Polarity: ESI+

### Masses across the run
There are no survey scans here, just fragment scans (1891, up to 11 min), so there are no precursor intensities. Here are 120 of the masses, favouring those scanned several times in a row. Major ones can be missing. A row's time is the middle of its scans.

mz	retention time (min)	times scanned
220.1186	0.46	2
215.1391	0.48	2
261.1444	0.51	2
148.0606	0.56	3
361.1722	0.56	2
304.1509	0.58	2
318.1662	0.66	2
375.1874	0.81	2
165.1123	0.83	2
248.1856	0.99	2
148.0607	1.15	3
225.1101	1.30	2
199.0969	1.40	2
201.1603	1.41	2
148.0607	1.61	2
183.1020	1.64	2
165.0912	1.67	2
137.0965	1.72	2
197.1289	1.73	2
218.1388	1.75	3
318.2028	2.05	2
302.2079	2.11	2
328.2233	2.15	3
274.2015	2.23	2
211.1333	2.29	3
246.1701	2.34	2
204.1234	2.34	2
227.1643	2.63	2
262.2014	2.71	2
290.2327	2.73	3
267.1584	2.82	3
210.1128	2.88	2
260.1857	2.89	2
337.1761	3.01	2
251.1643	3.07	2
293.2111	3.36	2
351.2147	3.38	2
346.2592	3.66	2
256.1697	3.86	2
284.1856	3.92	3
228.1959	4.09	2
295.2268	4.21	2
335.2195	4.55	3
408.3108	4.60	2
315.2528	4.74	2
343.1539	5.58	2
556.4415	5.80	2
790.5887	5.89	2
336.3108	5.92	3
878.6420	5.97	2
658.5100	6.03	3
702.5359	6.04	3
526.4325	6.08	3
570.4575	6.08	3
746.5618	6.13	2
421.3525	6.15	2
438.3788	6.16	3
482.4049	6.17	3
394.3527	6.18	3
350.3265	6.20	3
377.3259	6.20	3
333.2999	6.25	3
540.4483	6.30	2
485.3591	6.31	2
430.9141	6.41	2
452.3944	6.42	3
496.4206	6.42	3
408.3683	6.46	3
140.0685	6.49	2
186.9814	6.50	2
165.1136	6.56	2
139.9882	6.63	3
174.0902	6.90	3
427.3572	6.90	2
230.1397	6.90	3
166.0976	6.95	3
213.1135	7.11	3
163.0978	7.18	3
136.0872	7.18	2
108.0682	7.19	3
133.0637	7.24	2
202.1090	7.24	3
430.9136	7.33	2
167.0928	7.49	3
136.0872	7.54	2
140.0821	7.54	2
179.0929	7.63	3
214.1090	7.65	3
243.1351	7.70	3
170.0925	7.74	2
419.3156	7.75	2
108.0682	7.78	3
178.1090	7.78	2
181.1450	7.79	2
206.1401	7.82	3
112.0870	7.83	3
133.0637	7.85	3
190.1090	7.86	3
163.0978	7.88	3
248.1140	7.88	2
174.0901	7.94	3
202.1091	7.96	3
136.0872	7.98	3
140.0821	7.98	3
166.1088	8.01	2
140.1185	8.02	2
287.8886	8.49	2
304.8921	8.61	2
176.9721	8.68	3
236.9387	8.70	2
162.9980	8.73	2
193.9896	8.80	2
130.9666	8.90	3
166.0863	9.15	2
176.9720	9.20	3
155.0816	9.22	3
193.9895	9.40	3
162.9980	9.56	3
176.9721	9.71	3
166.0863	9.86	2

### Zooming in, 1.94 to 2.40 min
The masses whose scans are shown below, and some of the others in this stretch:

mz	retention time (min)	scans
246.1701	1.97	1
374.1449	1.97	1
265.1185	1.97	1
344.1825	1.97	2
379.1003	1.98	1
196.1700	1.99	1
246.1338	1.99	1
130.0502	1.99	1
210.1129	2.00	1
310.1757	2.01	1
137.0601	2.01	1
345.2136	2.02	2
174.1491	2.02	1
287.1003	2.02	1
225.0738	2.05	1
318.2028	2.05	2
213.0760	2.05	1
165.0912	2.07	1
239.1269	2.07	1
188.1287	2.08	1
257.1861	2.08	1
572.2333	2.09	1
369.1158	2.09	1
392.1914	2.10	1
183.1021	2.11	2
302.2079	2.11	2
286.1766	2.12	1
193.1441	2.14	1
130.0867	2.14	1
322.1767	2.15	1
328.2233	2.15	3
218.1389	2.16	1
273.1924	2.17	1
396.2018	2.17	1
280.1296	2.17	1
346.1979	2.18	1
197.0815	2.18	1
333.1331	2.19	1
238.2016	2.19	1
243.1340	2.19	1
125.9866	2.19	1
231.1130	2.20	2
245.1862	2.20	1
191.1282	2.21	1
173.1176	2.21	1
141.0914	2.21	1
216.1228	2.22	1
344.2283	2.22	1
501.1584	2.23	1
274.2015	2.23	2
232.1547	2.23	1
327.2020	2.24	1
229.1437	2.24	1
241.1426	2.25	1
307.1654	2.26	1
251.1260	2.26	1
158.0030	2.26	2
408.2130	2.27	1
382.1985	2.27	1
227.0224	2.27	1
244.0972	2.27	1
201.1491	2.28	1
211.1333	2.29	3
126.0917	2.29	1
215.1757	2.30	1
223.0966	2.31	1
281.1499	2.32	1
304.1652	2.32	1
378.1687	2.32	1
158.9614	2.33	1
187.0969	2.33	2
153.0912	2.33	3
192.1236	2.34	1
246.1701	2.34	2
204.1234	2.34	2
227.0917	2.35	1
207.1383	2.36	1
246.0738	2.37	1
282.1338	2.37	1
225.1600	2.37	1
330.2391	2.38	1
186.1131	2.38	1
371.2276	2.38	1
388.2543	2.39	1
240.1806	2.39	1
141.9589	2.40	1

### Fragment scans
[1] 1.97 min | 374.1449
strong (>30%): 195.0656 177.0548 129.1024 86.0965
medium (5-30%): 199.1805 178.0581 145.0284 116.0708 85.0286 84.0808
The ion is C16H24NO9+.
Peak assignments:
m/z 85.0286 C4H5O2+
m/z 145.0284 C9H5O2+
m/z 177.0548 C10H9O3+ loss of C6H15NO6
m/z 195.0656 C10H11O4+ loss of C6H13NO5

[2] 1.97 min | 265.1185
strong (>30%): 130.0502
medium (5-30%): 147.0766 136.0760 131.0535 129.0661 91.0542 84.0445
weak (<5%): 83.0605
Level 2: Phenylacetylglutamine | C13H16N2O4 | [M+H]+ | NC(=O)CCC(NC(=O)Cc1ccccc1)C(=O)O.
Peak assignments:
m/z 83.0605 C4H7N2+ loss of C9H10O4
m/z 84.0445 C4H6NO+ loss of C9H11NO3
m/z 91.0542 C7H7+ benzyl/tropylium
m/z 129.0661 C5H9N2O2+ loss of C8H8O2
m/z 130.0502 C5H8NO3+ (piece *C(CCC(N)=O)C(=O)O)
m/z 136.0760 C8H10NO+ (piece *NC(=O)Cc1ccccc1)
m/z 147.0766 C5H11N2O3+ (piece *NC(CCC(N)=O)C(=O)O)

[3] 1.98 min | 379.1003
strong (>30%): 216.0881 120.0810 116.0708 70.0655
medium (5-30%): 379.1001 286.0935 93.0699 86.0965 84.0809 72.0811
Fragments with one fitting formula: 120.0810 C8H10N+, 116.0708 C5H10NO2+, 93.0699 C7H9+, 86.0965 C5H12N+, 84.0809 C5H10N+, 72.0811 C4H10N+, 70.0655 C4H8N+. No formula scored well. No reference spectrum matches.

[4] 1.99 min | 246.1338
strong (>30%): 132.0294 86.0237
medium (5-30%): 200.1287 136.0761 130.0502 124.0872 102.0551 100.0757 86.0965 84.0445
C11H20NO5+; most likely C11H19NO5 as [M+H]+. No structure assigned.
Peak assignments:
m/z 84.0445 C4H6NO+ loss of C7H14O4
m/z 86.0237 C3H4NO2+ loss of C8H16O3
m/z 86.0965 C5H12N+ loss of C6H8O5
m/z 100.0757 C5H10NO+ loss of C6H10O4
m/z 102.0551 C4H8NO2+ loss of C7H12O3
m/z 130.0502 C5H8NO3+ loss of C6H12O2
m/z 132.0294 C4H6NO4+ loss of C7H14O
m/z 136.0761 C8H10NO+
m/z 200.1287 C10H18NO3+ loss of CH2O2
Ranked candidates for C11H19NO5 [M+H]+:
0.11 CCCCCC(=O)CC(NCC(=O)O)C(=O)O (in silico)
0.89 other

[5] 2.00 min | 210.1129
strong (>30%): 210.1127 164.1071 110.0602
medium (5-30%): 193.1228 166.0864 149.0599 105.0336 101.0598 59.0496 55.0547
C11H16NO3+; most likely C11H15NO3 as [M+H]+. No structure assigned.
Peak assignments:
m/z 55.0547 C4H7+ loss of C7H9NO3
m/z 59.0496 C3H7O+ loss of C8H9NO2
m/z 101.0598 C5H9O2+ loss of C6H7NO
m/z 105.0336 C7H5O+ loss of C4H11NO2
m/z 110.0602 C6H8NO+ loss of C5H8O2
m/z 149.0599 C9H9O2+ loss of C2H7NO
m/z 164.1071 C10H14NO+ loss of CH2O2
m/z 166.0864 C9H12NO2+ loss of C2H4O
m/z 210.1127 precursor

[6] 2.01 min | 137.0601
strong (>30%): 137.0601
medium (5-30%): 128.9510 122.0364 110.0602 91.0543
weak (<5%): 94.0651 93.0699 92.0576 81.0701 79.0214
The ion is C8H9O2+.
Peak assignments:
m/z 81.0701 C6H9+ loss of C2O2
m/z 91.0543 C7H7+ loss of CH2O2
m/z 93.0699 C7H9+ loss of CO2
m/z 122.0364 C7H6O2+•
m/z 137.0601 precursor

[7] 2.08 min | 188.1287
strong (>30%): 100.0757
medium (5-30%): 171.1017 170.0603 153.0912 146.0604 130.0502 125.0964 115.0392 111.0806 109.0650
The ion is C9H18NO3+.
Peak assignments:
m/z 100.0757 C5H10NO+ loss of C4H8O2
m/z 109.0650 C7H9O+
m/z 111.0806 C7H11O+ loss of C2H7NO2
m/z 115.0392 C5H7O3+ loss of C4H11N
m/z 125.0964 C8H13O+ loss of CH5NO2
m/z 130.0502 C5H8NO3+ loss of C4H10
m/z 153.0912 C9H13O2+ loss of H2O + NH3
m/z 171.1017 C9H15O3+ loss of NH3

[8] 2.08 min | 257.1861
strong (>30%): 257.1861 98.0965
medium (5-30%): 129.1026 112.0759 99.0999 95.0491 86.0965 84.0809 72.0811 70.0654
C13H25N2O3+; most likely C13H24N2O3 as [M+H]+. No structure assigned.
Peak assignments:
m/z 70.0654 C4H8N+ loss of C9H17NO3
m/z 72.0811 C4H10N+ loss of C9H15NO3
m/z 84.0809 C5H10N+ loss of C8H15NO3
m/z 86.0965 C5H12N+ loss of C8H13NO3
m/z 95.0491 C6H7O+ loss of C7H18N2O2
m/z 98.0965 C6H12N+ loss of C7H13NO3
m/z 112.0759 C6H10NO+ loss of C7H15NO2
m/z 129.1026 C6H13N2O+ loss of C7H12O2
m/z 257.1861 precursor
Ranked candidates for C13H24N2O3 [M+H]+:
0.18 CCC(C)C(NC(=O)C1(N)CCCCC1)C(=O)O
0.03 2-(azepane-2-carbonylamino)-3-methylpentanoic acid, CCC(C)C(NC(=O)C1CCCCCN1)C(=O)O
0.79 other

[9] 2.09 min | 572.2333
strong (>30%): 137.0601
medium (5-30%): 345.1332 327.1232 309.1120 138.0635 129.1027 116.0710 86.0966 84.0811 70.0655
C26H38NO13+; most likely C26H34O13 as [M+NH4]+. No structure assigned.
Peak assignments:
m/z 137.0601 C8H9O2+
m/z 309.1120 C19H17O4+
m/z 345.1332 C19H21O6+
Ranked candidates for C26H34O13 [M+NH4]+:
0.06 COc1cc(C2OCC(O)(Cc3ccc(OC4OC(CO)C(O)C(O)C4O)c(OC)c3)C2(O)CO)ccc1O
0.04 COc1cc(CC2(O)COC(c3ccc(OC4OC(CO)C(O)C(O)C4O)c(OC)c3)C2(O)CO)ccc1O
0.90 other

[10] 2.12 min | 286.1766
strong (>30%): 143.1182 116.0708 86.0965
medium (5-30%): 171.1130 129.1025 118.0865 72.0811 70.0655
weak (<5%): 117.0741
Level 3: related to the [M+H]+ ion of Valylproline, CC(C)C(N)C(=O)N1CCCC1C(=O)O, with +C3H5NO (+71.0371 Da). So [M+H]+ of C13H23N3O4. Treat the relationship as a lead only.
Peak assignments:
m/z 70.0655 C4H8N+
m/z 72.0811 C4H10N+
m/z 86.0965 C5H12N+
m/z 116.0708 C5H10NO2+ loss of C8H14N2O2
m/z 118.0865 C5H12NO2+ loss of C8H12N2O2
m/z 129.1025 C6H13N2O+ loss of C7H11NO3
m/z 143.1182 C7H15N2O+ loss of C6H9NO3

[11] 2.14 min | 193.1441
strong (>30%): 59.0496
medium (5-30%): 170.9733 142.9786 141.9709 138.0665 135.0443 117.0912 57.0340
Ion formula probably C9H21O4+. Likely class: Organooxygen compounds.
Peak assignments:
m/z 57.0340 C3H5O+
m/z 59.0496 C3H7O+ loss of C6H14O3
m/z 117.0912 C6H13O2+ loss of C3H8O2
Ranked candidates for C9H20O4 [M+H]+:
0.16 2-[2-(2-hydroxypropoxy)propoxy]propan-1-ol, CC(O)COC(C)COC(C)CO
0.11 3-[3-(3-hydroxypropoxy)propoxy]propan-1-ol, OCCCOCCCOCCCO
0.73 other

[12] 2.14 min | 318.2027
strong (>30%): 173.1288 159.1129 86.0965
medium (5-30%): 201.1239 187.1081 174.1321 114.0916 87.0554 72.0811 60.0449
C14H28N3O5+; most likely C14H27N3O5 as [M+H]+. No structure assigned. Likely class: Carboxylic acids and derivatives.
Peak assignments:
m/z 60.0449 C2H6NO+
m/z 72.0811 C4H10N+
m/z 86.0965 C5H12N+
m/z 87.0554 C3H7N2O+
m/z 114.0916 C6H12NO+
m/z 159.1129 C7H15N2O2+ loss of C7H13NO3
m/z 173.1288 C8H17N2O2+ loss of C6H11NO3
m/z 187.1081 C8H15N2O3+ loss of C6H13NO2
m/z 201.1239 C9H17N2O3+ loss of C5H11NO2
Ranked candidates for C14H27N3O5 [M+H]+:
0.20 Ser-Val-Ile, CCC(C)C(NC(=O)C(NC(=O)C(N)CO)C(C)C)C(=O)O
0.15 Ser-Val-Leu, CC(C)CC(NC(=O)C(NC(=O)C(N)CO)C(C)C)C(=O)O
0.07 Ser-Leu-Val, CC(C)CC(NC(=O)C(N)CO)C(=O)NC(C(=O)O)C(C)C
0.58 other

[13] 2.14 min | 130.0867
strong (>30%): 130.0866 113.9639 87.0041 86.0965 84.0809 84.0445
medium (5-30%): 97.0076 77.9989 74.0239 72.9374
C6H12NO2+; most likely C6H11NO2 as [M+H]+. No structure assigned.
Peak assignments:
m/z 74.0239 C2H4NO2+ loss of C4H8
m/z 84.0445 C4H6NO+ loss of C2H6O
m/z 84.0809 C5H10N+ loss of CH2O2
m/z 86.0965 C5H12N+ loss of CO2
m/z 130.0866 precursor

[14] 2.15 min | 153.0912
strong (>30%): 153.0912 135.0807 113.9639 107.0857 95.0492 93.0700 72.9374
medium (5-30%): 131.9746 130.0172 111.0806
The ion is C9H13O2+.
Peak assignments:
m/z 93.0700 C7H9+ loss of C2H4O2
m/z 95.0492 C6H7O+ loss of C3H6O
m/z 107.0857 C8H11+ loss of CH2O2
m/z 111.0806 C7H11O+ loss of C2H2O
m/z 135.0807 C9H11O+ loss of H2O
m/z 153.0912 precursor

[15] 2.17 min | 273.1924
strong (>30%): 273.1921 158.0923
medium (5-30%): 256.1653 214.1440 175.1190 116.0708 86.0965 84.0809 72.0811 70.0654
C12H25N4O3+; most likely C12H24N4O3 as [M+H]+. No structure assigned. Likely class: Carboxylic acids and derivatives.
Peak assignments:
m/z 70.0654 C4H8N+
m/z 72.0811 C4H10N+
m/z 84.0809 C5H10N+ loss of C7H15N3O3
m/z 86.0965 C5H12N+ loss of C7H13N3O3
m/z 116.0708 C5H10NO2+ loss of C7H15N3O
m/z 158.0923 C6H12N3O2+ loss of C6H13NO
m/z 175.1190 C6H15N4O2+ loss of C6H10O
m/z 214.1440 C11H20NO3+ loss of CH5N3
m/z 256.1653 C12H22N3O3+ loss of NH3
m/z 273.1921 precursor
Ranked candidates for C12H24N4O3 [M+H]+:
0.10 Arg-C6:0, CCCCCC(=O)NC(CCCNC(=N)N)C(=O)O (in silico)
0.90 other

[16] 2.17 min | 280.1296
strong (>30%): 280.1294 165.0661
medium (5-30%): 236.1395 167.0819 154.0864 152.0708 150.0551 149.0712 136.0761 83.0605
Level 4: C13H17N3O4 | [M+H]+.
Peak assignments:
m/z 83.0605 C4H7N2+ loss of C9H11NO4
m/z 136.0761 C8H10NO+ loss of C5H8N2O3
m/z 149.0712 C8H9N2O+ loss of C5H9NO3
m/z 150.0551 C8H8NO2+ loss of C5H10N2O2
m/z 152.0708 C8H10NO2+ loss of C5H8N2O2
m/z 154.0864 C8H12NO2+ loss of C5H6N2O2
m/z 165.0661 C8H9N2O2+ loss of C5H9NO2
m/z 167.0819 C8H11N2O2+ loss of C5H7NO2
m/z 236.1395 C12H18N3O2+ loss of CO2
m/z 280.1294 precursor

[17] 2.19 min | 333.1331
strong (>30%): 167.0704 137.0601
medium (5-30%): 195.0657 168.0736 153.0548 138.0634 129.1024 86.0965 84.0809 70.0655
Possibly a dimer of the ion at 167.0704. Fragments with one fitting formula: 153.0548 C8H9O3+, 137.0601 C8H9O2+, 129.1024 C6H13N2O+, 86.0965 C5H12N+, 84.0809 C5H10N+, 70.0655 C4H8N+. No formula scored well. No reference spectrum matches.

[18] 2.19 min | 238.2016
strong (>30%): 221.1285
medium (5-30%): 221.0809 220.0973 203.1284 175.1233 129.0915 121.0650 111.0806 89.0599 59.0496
Ion formula probably C11H28NO4+. A better scan would help confirm this. Much of the strong signal is not assigned to this ion.

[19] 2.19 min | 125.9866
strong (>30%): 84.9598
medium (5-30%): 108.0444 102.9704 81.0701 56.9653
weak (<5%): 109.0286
Probably not a sample metabolite as such: calcium adduct ion, CaC3H4NO2+.

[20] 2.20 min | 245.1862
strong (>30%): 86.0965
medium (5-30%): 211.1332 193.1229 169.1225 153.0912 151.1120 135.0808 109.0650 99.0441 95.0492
C12H25N2O3+; most likely C12H24N2O3 as [M+H]+. No structure assigned.
Peak assignments:
m/z 86.0965 C5H12N+ loss of C7H13NO3
m/z 95.0492 C6H7O+
m/z 99.0441 C5H7O2+ loss of C7H18N2O
m/z 109.0650 C7H9O+
m/z 135.0808 C9H11O+
m/z 151.1120 C10H15O+
m/z 153.0912 C9H13O2+
m/z 169.1225 C10H17O2+ loss of C2H8N2O
Ranked candidates for C12H24N2O3 [M+H]+:
0.06 H-Leu-Ile-OH, CCC(C)C(NC(=O)C(N)CC(C)C)C(=O)O
0.05 Leucylleucine, CC(C)CC(N)C(=O)NC(CC(C)C)C(=O)O
0.89 other

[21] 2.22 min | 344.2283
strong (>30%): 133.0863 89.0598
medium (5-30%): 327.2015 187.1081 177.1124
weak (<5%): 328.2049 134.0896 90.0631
Best structure, with high confidence: heptaethylene glycol, OCCOCCOCCOCCOCCOCCOCCO (C14H30O8, [M+NH4]+).
Peak assignments:
m/z 89.0598 C4H9O2+ (piece *CCOCCO)
m/z 133.0863 C6H13O3+ (piece *CCOCCOCCO)
m/z 177.1124 C8H17O4+ (piece *CCOCCOCCOCCO)
m/z 327.2015 C14H31O8+ loss of NH3
Ranked candidates for C14H30O8 [M+NH4]+:
0.96 heptaethylene glycol, OCCOCCOCCOCCOCCOCCOCCO
0.04 other

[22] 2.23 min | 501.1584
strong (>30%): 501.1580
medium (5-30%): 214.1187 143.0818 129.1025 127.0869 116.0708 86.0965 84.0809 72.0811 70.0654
Fragments with one fitting formula: 143.0818 C6H11N2O2+, 129.1025 C6H13N2O+, 127.0869 C6H11N2O+, 116.0708 C5H10NO2+, 86.0965 C5H12N+, 84.0809 C5H10N+, 72.0811 C4H10N+, 70.0654 C4H8N+. No formula scored well. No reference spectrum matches.

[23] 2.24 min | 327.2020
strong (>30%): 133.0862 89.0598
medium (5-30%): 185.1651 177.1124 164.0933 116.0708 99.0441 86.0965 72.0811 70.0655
Elutes with scan 21, and together they fit one molecule, C14H30O8, as [M+NH4]+ there and [M+H]+ here. From this scan alone: Fragments with one fitting formula: 164.0933 C7H10N5+, 133.0862 C6H13O3+, 116.0708 C5H10NO2+, 99.0441 C5H7O2+, 89.0598 C4H9O2+, 86.0965 C5H12N+, 72.0811 C4H10N+, 70.0655 C4H8N+. No formula scored well. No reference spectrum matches.

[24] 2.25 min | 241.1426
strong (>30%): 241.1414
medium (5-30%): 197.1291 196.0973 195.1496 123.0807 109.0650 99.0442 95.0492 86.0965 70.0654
Fragments with one fitting formula: 123.0807 C8H11O+, 109.0650 C7H9O+, 99.0442 C5H7O2+, 95.0492 C6H7O+, 86.0965 C5H12N+, 70.0654 C4H8N+. No formula scored well. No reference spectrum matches.

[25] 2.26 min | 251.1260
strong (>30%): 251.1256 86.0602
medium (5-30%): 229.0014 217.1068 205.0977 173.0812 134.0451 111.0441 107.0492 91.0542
Fragments with one fitting formula: 173.0812 C8H13O4+, 111.0441 C6H7O2+, 107.0492 C7H7O+, 91.0542 C7H7+, 86.0602 C4H8NO+. No formula scored well. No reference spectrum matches.

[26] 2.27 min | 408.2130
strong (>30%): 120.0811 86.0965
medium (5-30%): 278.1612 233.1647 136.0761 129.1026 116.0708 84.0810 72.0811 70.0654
[M+H]+ of C20H29N3O6; a weak lead is Leu-Glu-Phe, CC(C)CC(N)C(=O)NC(CCC(=O)O)C(=O)NC(Cc1ccccc1)C(=O)O or something close to it.
Peak assignments:
m/z 70.0654 C4H8N+
m/z 72.0811 C4H10N+
m/z 84.0810 C5H10N+
m/z 86.0965 C5H12N+
m/z 116.0708 C5H10NO2+
m/z 120.0811 C8H10N+
m/z 129.1026 C6H13N2O+
m/z 136.0761 C8H10NO+
m/z 233.1647 C14H21N2O+ loss of C6H9NO5

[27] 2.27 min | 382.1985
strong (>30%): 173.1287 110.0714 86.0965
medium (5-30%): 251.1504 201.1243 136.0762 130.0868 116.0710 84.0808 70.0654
C18H28N3O6+; most likely C18H27N3O6 as [M+H]+. No structure assigned.
Peak assignments:
m/z 70.0654 C4H8N+
m/z 84.0808 C5H10N+
m/z 86.0965 C5H12N+
m/z 110.0714 C5H8N3+
m/z 116.0710 C5H10NO2+
m/z 130.0868 C6H12NO2+
m/z 136.0762 C8H10NO+
m/z 173.1287 C8H17N2O2+
m/z 201.1243 C9H17N2O3+ loss of C9H11NO3

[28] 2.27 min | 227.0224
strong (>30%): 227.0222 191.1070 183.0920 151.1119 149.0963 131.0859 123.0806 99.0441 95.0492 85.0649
Fragments with one fitting formula: 99.0441 C5H7O2+, 95.0492 C6H7O+, 85.0649 C5H9O+. No formula scored well. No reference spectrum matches.

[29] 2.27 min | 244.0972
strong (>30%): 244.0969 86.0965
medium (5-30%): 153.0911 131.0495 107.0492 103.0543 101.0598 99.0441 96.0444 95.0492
Ion formula probably C14H14NO3+.

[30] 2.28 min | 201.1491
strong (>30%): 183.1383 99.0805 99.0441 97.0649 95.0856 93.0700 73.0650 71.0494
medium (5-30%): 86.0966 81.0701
Mass differences fit H2O to 183.1383. Fragments with one fitting formula: 99.0805 C6H11O+, 99.0441 C5H7O2+, 97.0649 C6H9O+, 95.0856 C7H11+, 81.0701 C6H9+, 73.0650 C4H9O+, 71.0494 C4H7O+. No formula scored well. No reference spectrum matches.

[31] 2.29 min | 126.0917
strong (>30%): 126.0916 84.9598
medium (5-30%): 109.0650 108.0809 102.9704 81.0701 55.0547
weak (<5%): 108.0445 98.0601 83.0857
The ion is C7H12NO+.

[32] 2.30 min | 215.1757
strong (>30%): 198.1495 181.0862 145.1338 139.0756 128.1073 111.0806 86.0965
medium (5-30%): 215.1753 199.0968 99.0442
C11H23N2O2+; most likely C11H22N2O2 as [M+H]+. No structure assigned.
Peak assignments:
m/z 86.0965 C5H12N+ loss of C6H11NO2
m/z 99.0442 C5H7O2+ loss of C6H16N2
m/z 111.0806 C7H11O+ loss of C4H12N2O
m/z 128.1073 C7H14NO+ loss of C4H9NO
m/z 145.1338 C7H17N2O+ loss of C4H6O
m/z 198.1495 C11H20NO2+ loss of NH3
m/z 215.1753 precursor
Ranked candidates for C11H22N2O2 [M+H]+:
0.11 CCCC(=O)NCCCCCNC(C)=O (in silico)
0.03 CC(=O)NCCCCCNC(=O)C(C)C (in silico)
0.86 other

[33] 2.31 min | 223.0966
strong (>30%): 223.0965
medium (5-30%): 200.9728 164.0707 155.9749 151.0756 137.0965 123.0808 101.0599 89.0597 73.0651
C12H15O4+; most likely C12H14O4 as [M+H]+. No structure assigned.
Peak assignments:
m/z 73.0651 C4H9O+ loss of C8H6O3
m/z 89.0597 C4H9O2+ loss of C8H6O2
m/z 101.0599 C5H9O2+ loss of C7H6O2
m/z 123.0808 C8H11O+ loss of C4H4O3
m/z 137.0965 C9H13O+ loss of C3H2O3
m/z 151.0756 C9H11O2+ loss of C3H4O2
m/z 223.0965 precursor

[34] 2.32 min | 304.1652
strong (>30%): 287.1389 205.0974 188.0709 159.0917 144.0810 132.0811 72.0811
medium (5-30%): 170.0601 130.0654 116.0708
[M+H]+ of C16H21N3O3. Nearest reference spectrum Val-trp, CC(C)C(N)C(=O)NC(Cc1c[nH]c2ccccc12)C(=O)O; the fit is partial, so an isomer is as likely.
Peak assignments:
m/z 72.0811 C4H10N+
m/z 116.0708 C5H10NO2+ loss of C11H12N2O
m/z 130.0654 C9H8N+ loss of C7H14N2O3
m/z 132.0811 C9H10N+ loss of C7H12N2O3
m/z 144.0810 C10H10N+ loss of C6H12N2O3
m/z 159.0917 C10H11N2+ loss of C6H11NO3
m/z 170.0601 C11H8NO+ loss of C5H14N2O2
m/z 188.0709 C11H10NO2+ loss of C5H12N2O
m/z 205.0974 C11H13N2O2+ loss of C5H9NO
m/z 287.1389 C16H19N2O3+ loss of NH3

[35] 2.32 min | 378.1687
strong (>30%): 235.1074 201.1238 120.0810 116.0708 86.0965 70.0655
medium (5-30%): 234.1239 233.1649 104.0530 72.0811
C15H28N3O6S+; most likely C15H27N3O6S as [M+H]+. No structure assigned. Likely class: Polypeptides.
Peak assignments:
m/z 70.0655 C4H8N+
m/z 72.0811 C4H10N+
m/z 86.0965 C5H12N+
m/z 104.0530 C4H10NS+
m/z 116.0708 C5H10NO2+
m/z 120.0810 C8H10N+
m/z 201.1238 C9H17N2O3+ loss of C6H11NO3S
m/z 233.1649 C14H21N2O+
m/z 234.1239 C12H16N3O2+
m/z 235.1074 C12H15N2O3+
Ranked candidates for C15H27N3O6S [M+H]+:
0.10 Asp-Leu-Met, CSCCC(NC(=O)C(CC(C)C)NC(=O)C(N)CC(=O)O)C(=O)O
0.90 other

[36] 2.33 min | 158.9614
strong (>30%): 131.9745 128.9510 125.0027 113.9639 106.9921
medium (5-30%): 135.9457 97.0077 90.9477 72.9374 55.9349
Likely salt cluster ion.

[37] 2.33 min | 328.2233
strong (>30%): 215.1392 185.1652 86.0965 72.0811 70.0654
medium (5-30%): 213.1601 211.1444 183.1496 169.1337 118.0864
C16H30N3O4+; most likely C16H29N3O4 as [M+H]+. No structure assigned.
Peak assignments:
m/z 70.0654 C4H8N+
m/z 72.0811 C4H10N+
m/z 86.0965 C5H12N+
m/z 118.0864 C5H12NO2+
m/z 169.1337 C9H17N2O+ loss of C7H13NO3
m/z 183.1496 C10H19N2O+ loss of C6H11NO3
m/z 185.1652 C10H21N2O+ loss of C6H9NO3
m/z 211.1444 C11H19N2O2+ loss of C5H11NO2
m/z 213.1601 C11H21N2O2+ loss of C5H9NO2
m/z 215.1392 C10H19N2O3+ loss of C6H11NO
Ranked candidates for C16H29N3O4 [M+H]+:
0.28 Ile-Pro-Val, CCC(C)C(N)C(=O)N1CCCC1C(=O)NC(C(=O)O)C(C)C
0.10 Leu-Pro-Val, CC(C)CC(N)C(=O)N1CCCC1C(=O)NC(C(=O)O)C(C)C
0.03 CCC(C)C(NC(=O)C1CCCN1C(=O)C(N)C(C)C)C(=O)O
0.59 other

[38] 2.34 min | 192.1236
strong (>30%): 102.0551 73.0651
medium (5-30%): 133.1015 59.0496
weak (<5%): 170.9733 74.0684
C8H18NO4+; most likely C8H17NO4 as [M+H]+. No structure assigned. Likely class: Carboxylic acids and derivatives.
Peak assignments:
m/z 59.0496 C3H7O+ loss of C5H11NO3
m/z 73.0651 C4H9O+ loss of C4H9NO3
m/z 102.0551 C4H8NO2+ loss of C4H10O2
Ranked candidates for C8H17NO4 [M+H]+:
0.14 1-(1-methoxypropan-2-yloxy)propan-2-yl carbamate, COCC(C)OCC(C)OC(N)=O
0.03 2-(2-methoxypropoxy)propyl carbamate, COC(C)COC(C)COC(N)=O
0.83 other

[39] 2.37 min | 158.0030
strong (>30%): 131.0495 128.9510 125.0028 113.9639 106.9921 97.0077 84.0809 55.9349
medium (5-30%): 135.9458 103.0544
Probably not a sample metabolite as such: iron adduct ion, FeC5H10O2+. A better scan would help confirm this.

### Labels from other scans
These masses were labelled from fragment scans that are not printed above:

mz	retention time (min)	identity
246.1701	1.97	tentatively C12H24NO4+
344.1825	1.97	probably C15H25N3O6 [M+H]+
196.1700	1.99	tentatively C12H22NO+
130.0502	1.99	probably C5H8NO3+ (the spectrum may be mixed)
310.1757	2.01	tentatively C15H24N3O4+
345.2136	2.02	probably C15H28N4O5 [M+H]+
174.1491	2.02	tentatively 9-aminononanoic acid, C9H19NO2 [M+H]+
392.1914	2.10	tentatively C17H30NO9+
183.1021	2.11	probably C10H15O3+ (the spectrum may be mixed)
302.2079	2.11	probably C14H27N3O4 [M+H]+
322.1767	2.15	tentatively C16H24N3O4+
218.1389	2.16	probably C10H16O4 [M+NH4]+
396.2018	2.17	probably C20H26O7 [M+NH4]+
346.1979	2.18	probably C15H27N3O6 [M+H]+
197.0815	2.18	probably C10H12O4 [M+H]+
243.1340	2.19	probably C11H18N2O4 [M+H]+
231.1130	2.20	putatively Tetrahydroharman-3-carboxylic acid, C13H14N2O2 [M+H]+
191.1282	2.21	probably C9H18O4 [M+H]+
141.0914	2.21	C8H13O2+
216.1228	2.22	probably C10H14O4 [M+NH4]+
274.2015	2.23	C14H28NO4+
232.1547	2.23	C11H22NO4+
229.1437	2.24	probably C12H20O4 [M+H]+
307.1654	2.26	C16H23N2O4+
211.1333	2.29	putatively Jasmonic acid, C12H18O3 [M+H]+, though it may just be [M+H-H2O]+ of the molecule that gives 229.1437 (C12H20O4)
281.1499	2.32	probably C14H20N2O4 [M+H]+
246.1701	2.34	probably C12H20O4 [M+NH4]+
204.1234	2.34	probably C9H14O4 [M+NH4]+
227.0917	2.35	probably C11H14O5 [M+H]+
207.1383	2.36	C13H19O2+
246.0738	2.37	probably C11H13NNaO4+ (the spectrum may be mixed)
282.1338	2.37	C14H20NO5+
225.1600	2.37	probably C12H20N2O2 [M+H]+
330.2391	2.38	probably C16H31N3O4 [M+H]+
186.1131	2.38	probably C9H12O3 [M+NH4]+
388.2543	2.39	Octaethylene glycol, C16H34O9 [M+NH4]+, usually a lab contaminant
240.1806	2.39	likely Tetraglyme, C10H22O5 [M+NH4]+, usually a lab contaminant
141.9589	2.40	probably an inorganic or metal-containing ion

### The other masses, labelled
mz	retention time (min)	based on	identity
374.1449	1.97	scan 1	C16H24NO9+
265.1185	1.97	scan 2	putatively Phenylacetylglutamine, C13H16N2O4 [M+H]+
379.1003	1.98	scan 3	no label
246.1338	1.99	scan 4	probably C11H19NO5 [M+H]+
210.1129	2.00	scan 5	probably C11H15NO3 [M+H]+
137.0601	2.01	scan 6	C8H9O2+
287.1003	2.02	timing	probably [M+Na]+ of the molecule that gives 265.1185 (putatively Phenylacetylglutamine)
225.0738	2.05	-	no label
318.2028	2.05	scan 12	probably C14H27N3O5 [M+H]+
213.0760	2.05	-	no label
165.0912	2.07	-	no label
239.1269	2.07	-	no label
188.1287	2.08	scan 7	C9H18NO3+
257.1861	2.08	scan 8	probably C13H24N2O3 [M+H]+
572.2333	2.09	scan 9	probably C26H34O13 [M+NH4]+
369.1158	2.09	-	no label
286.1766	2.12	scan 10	probably C13H23N3O4 [M+H]+
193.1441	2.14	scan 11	tentatively C9H21O4+
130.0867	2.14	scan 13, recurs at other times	probably C6H11NO2 [M+H]+ (perhaps background, or a peak's tail)
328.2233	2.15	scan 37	probably C16H29N3O4 [M+H]+
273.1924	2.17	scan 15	probably C12H24N4O3 [M+H]+
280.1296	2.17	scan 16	probably C13H17N3O4 [M+H]+
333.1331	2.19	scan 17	no label
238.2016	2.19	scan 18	tentatively C11H28NO4+ (the spectrum may be mixed)
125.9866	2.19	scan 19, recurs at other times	probably a calcium adduct ion (perhaps background, or a peak's tail)
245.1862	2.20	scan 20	probably C12H24N2O3 [M+H]+
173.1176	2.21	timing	probably [M+H-H2O]+ of the molecule that gives 191.1282 (C9H18O4)
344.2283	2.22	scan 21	heptaethylene glycol, C14H30O8 [M+NH4]+, usually a lab contaminant
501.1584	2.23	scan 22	no label
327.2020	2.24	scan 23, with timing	probably [M+H]+ of the molecule that gives 344.2283 (heptaethylene glycol), usually a lab contaminant
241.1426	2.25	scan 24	no label
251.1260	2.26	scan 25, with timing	probably [M+Na]+ of the molecule that gives 229.1437 (C12H20O4)
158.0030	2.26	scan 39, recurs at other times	probably an iron adduct ion (perhaps background, or a peak's tail)
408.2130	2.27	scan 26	tentatively Leu-Glu-Phe or an isomer, C20H29N3O6 [M+H]+
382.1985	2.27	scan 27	probably C18H27N3O6 [M+H]+
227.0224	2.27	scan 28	no label
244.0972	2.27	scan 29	tentatively C14H14NO3+
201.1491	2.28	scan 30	no label
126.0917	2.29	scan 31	probably C7H12NO+
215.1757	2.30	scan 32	probably C11H22N2O2 [M+H]+
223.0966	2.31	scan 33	probably C12H14O4 [M+H]+
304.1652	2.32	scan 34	tentatively Val-trp or an isomer, C16H21N3O3 [M+H]+
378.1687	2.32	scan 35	probably C15H27N3O6S [M+H]+
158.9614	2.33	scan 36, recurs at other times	probably a salt cluster ion (perhaps background, or a peak's tail)
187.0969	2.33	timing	probably [M+H]+ of the molecule that gives 204.1234 (C9H14O4)
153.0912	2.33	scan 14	C9H13O2+
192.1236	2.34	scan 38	probably C8H17NO4 [M+H]+
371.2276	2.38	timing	probably [M+H]+ of the molecule that gives 388.2543 (Octaethylene glycol), usually a lab contaminant

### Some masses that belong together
- At 1.97 min, 2 masses probably come from one molecule, putatively Phenylacetylglutamine (C13H16N2O4): 265.1185 [M+H]+ and 287.1003 [M+Na]+.
- At 2.21 min, 2 masses probably come from one molecule, C9H18O4: 191.1282 [M+H]+ and 173.1176 [M+H-H2O]+.
- At 2.22 min, 2 masses probably come from one molecule, heptaethylene glycol (C14H30O8), usually a lab contaminant: 344.2283 [M+NH4]+ and 327.2020 [M+H]+.
- At 2.24 min, 2 masses probably come from one molecule, C12H20O4: 229.1437 [M+H]+ and 251.1260 [M+Na]+.
- At 2.34 min, 2 masses probably come from one molecule, C9H14O4: 204.1234 [M+NH4]+ and 187.0969 [M+H]+.
- At 2.39 min, 2 masses probably come from one molecule, Octaethylene glycol (C16H34O9), usually a lab contaminant: 388.2543 [M+NH4]+ and 371.2276 [M+H]+.